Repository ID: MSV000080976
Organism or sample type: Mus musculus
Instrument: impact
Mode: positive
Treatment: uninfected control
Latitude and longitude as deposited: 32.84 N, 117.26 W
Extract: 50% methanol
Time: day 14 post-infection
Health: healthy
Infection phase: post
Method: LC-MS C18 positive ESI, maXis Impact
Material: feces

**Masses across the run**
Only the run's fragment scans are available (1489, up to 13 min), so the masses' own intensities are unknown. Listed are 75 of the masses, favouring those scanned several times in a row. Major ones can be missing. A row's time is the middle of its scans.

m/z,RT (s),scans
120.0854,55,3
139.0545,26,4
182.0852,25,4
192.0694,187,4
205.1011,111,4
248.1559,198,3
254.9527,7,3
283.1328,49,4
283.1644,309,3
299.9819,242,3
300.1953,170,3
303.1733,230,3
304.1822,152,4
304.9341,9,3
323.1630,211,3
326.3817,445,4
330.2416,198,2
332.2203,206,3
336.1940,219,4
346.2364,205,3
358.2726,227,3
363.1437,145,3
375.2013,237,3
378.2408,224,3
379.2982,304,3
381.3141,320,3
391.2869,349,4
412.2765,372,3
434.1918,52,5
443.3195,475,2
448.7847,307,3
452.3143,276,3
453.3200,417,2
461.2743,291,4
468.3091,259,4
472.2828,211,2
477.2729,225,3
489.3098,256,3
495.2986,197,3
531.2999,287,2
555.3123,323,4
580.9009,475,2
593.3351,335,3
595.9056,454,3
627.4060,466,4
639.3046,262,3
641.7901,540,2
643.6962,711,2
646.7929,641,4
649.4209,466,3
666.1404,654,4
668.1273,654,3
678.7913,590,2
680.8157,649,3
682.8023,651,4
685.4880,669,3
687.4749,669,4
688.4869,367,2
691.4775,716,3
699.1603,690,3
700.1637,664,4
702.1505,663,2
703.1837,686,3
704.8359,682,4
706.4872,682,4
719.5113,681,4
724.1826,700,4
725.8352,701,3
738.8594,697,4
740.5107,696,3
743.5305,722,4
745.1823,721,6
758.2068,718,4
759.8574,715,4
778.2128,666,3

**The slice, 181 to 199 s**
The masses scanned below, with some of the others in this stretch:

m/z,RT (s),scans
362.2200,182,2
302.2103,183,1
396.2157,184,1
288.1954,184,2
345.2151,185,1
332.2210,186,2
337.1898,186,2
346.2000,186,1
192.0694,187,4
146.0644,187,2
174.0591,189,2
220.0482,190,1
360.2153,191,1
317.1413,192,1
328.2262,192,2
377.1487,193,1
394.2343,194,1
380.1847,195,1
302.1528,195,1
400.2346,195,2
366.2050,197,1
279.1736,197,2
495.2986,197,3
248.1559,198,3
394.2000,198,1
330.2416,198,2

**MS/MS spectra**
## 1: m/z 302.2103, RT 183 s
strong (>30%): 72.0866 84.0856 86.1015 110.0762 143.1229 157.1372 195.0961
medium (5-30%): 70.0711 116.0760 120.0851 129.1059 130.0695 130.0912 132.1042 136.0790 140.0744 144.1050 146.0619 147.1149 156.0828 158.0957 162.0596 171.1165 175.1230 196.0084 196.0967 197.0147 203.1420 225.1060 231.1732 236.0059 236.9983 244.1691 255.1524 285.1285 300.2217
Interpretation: Tentative composition C14H28N3O4+. A better scan would help confirm this. Some main peaks are unassigned, so the spectrum may be mixed.

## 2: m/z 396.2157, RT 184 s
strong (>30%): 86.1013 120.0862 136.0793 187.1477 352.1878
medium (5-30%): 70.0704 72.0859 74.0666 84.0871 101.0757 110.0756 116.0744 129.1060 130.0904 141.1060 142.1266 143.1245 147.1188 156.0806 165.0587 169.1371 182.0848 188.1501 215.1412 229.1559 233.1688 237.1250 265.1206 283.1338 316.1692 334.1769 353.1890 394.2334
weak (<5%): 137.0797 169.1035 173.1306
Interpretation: Ion formula C19H30N3O6+; adduct and structure open. A better scan would help confirm this.

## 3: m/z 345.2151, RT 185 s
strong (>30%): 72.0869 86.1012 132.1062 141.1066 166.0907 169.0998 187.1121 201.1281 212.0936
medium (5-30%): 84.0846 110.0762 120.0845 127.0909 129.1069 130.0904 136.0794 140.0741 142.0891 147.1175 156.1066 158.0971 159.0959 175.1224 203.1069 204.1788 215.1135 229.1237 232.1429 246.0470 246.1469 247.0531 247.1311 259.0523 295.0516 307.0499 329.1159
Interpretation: C15H29N4O5+; most likely C15H28N4O5 as [M+H]+. No structure assigned. Some main peaks are unassigned, so the spectrum may be mixed.

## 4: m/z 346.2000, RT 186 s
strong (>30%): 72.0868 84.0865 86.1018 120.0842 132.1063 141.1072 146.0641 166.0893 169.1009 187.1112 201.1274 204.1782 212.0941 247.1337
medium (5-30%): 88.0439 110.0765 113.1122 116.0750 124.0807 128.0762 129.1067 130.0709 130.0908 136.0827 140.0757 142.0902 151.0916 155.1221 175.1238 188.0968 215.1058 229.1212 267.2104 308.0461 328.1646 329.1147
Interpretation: C15H28N3O6+; most likely C15H27N3O6 as [M+H]+. No structure assigned. Some main peaks are unassigned, so the spectrum may be mixed.

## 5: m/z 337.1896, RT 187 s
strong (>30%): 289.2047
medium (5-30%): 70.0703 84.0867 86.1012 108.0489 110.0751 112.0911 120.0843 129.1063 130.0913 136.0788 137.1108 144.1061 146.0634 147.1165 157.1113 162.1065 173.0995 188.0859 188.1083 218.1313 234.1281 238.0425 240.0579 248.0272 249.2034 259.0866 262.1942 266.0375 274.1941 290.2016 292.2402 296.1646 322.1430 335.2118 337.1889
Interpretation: Reads as calcium adduct ion (CaC18H33OS+). Estimated probability 0.52.

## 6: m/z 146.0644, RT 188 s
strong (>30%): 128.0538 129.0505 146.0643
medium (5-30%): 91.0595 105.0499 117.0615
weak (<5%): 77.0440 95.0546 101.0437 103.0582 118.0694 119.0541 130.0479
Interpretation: C6H12NOS+; most likely C6H11NOS as [M+H]+. No structure assigned. A better scan would help confirm this. Estimated probability 0.82.
Peak formulas, by exact mass:
- 146.0643 C6H12NOS+ precursor
- 128.0538 C6H10NS+ (loss of H2O)
- 118.0694 C5H12NS+ (loss of CO)
- 91.0595 C4H11S+ (loss of C2HNO)

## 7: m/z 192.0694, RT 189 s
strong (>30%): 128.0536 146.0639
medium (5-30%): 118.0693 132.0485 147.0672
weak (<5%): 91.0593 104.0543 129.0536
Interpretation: Tentatively N-acetyl-dl-methionine, CSCCC(NC(C)=O)C(=O)O (C7H13NO3S, [M+H]+). Estimated probability 0.52. Class: Carboxylic acids and derivatives.
Peak formulas, by exact mass:
- 146.0639 C6H12NOS+ (loss of CH2O2)
- 132.0485 C5H10NOS+ (loss of C2H4O2)
- 128.0536 C6H10NS+ (loss of CH2O2 + H2O)
- 118.0693 C5H12NS+ (loss of C2H2O3)
Candidates for C7H13NO3S [M+H]+, with the chance of each:
- N-acetyl-dl-methionine, CSCCC(NC(C)=O)C(=O)O, p=0.52
- CC(=O)CNC(CCS)C(=O)O, p=0.05
- none of these, p=0.43

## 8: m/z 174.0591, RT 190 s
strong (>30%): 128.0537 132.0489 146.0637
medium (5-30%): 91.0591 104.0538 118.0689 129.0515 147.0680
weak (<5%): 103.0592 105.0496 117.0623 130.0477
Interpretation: Appears at about the same time as scan 7, and the two masses fit one molecule, C7H13NO3S, as [M+H]+ there and [M+H-H2O]+ here. So this ion is probably C7H12NO2S+.
Peak formulas, by exact mass:
- 132.0489 C5H10NOS+ (loss of C2H2O)
- 128.0537 C6H10NS+ (loss of CH2O2)
- 118.0689 C5H12NS+ (loss of C2O2)
- 104.0538 C4H10NS+ (loss of C3H2O2)
- 91.0591 C4H11S+ (loss of C3HNO2)
Candidates for C7H13NO3S [M+H-H2O]+, with the chance of each:
- N-acetyl-dl-methionine, CSCCC(NC(C)=O)C(=O)O, p=0.21
- none of these, p=0.79

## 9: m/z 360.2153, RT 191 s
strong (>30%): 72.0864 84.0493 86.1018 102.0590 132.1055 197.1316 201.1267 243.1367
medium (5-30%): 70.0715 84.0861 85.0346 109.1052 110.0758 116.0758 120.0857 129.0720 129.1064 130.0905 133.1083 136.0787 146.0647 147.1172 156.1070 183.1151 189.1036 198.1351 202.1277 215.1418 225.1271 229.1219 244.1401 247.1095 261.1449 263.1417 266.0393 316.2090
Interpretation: C16H30N3O6+; most likely C16H29N3O6 as [M+H]+. No structure assigned.

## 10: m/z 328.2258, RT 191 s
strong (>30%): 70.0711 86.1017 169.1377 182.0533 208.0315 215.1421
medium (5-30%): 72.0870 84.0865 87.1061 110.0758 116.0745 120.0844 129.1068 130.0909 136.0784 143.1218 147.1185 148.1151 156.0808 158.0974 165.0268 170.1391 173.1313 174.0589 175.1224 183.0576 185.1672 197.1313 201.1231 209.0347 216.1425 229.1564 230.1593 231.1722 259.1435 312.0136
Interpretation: Tentative composition C16H30N3O4+. Some main peaks are unassigned, so the spectrum may be mixed.

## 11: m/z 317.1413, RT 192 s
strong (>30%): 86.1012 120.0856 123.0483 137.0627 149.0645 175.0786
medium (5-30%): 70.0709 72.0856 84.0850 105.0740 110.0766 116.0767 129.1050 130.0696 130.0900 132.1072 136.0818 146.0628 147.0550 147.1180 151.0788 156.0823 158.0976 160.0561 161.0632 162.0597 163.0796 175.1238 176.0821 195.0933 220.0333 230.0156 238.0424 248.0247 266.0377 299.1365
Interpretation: No confident match or formula.

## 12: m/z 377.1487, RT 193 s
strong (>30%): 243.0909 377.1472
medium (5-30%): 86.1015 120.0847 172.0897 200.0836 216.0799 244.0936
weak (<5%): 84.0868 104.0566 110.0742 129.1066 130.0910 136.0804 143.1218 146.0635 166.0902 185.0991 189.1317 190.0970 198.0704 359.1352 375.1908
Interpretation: Tentatively Riboflavin, Cc1cc2nc3c(=O)[nH]c(=O)nc-3n(CC(O)C(O)C(O)CO)c2cc1C (C17H20N4O6, [M+H]+). Estimated probability 0.54. Class: Pteridines and derivatives. A better scan would help confirm this.
Peak formulas, by exact mass:
- 377.1472 C17H21N4O6+ precursor
- 243.0909 C12H11N4O2+
- 216.0799 C11H10N3O2+
- 200.0836 C11H10N3O+
- 172.0897 C12H12O+•
Candidates for C17H20N4O6 [M+H]+, with the chance of each:
- Riboflavin, Cc1cc2nc3c(=O)[nH]c(=O)nc-3n(CC(O)C(O)C(O)CO)c2cc1C, p=0.54
- Cc1ccc2c(nc3c(=O)[nH]c(=O)nc-3n2CC(O)C(O)C(O)CO)c1C, p=0.07
- Cc1cc2nc3[nH]c(=O)n(CC(O)C(O)C(O)CO)c(=O)c3nc2cc1C, p=0.04
- none of these, p=0.35

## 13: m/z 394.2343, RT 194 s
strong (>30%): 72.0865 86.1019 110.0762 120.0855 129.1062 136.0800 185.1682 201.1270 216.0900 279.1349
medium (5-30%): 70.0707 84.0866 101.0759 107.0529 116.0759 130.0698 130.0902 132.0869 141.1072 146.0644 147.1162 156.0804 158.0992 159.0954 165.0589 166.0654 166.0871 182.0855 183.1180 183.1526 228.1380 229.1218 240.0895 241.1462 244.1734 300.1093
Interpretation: Tentative composition C20H32N3O5+. A better scan would help confirm this.

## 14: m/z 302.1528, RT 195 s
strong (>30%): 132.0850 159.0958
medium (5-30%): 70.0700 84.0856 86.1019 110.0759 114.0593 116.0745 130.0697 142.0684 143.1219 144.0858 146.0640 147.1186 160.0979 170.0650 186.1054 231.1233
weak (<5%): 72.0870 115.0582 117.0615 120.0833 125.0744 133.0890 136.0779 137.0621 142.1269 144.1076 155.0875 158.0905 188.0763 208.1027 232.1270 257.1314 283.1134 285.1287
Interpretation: Tentative composition C16H20N3O3+. A better scan would help confirm this. Some main peaks are unassigned, so the spectrum may be mixed.

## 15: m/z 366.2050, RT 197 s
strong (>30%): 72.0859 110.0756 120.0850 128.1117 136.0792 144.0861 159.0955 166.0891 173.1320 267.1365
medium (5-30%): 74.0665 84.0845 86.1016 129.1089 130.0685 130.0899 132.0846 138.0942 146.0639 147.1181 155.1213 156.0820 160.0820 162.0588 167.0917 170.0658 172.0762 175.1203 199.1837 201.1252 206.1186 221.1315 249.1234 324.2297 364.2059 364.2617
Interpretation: Tentative composition C18H28N3O5+. Some main peaks are unassigned, so the spectrum may be mixed.

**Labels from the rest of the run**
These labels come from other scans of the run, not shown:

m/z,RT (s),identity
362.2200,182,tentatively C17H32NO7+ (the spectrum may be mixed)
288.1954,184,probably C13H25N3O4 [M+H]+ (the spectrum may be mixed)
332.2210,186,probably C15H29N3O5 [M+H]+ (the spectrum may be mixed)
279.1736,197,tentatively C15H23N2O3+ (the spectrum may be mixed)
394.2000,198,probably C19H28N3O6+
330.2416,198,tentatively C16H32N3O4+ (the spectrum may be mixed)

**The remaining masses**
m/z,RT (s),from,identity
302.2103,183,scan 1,tentatively C14H28N3O4+ (the spectrum may be mixed)
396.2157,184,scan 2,probably C19H30N3O6+
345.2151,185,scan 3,probably C15H28N4O5 [M+H]+ (the spectrum may be mixed)
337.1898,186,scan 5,probably a calcium adduct ion
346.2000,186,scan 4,probably C15H27N3O6 [M+H]+ (the spectrum may be mixed)
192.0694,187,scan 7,"tentatively N-acetyl-dl-methionine, C7H13NO3S [M+H]+"
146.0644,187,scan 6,probably C6H11NOS [M+H]+
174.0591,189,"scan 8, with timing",probably [M+H-H2O]+ of the molecule that gives 192.0694 (tentatively N-acetyl-dl-methionine)
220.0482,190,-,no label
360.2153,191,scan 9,probably C16H29N3O6 [M+H]+
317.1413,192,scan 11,no label
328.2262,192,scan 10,tentatively C16H30N3O4+ (the spectrum may be mixed)
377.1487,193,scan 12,"tentatively Riboflavin, C17H20N4O6 [M+H]+"
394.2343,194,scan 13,tentatively C20H32N3O5+
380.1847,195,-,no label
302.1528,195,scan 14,tentatively C16H20N3O3+ (the spectrum may be mixed)
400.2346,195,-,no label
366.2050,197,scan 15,tentatively C18H28N3O5+ (the spectrum may be mixed)
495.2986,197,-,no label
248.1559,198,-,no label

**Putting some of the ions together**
- At 187 s, 2 masses probably come from one molecule, tentatively N-acetyl-dl-methionine (C7H13NO3S): 192.0694 [M+H]+ and 174.0591 [M+H-H2O]+.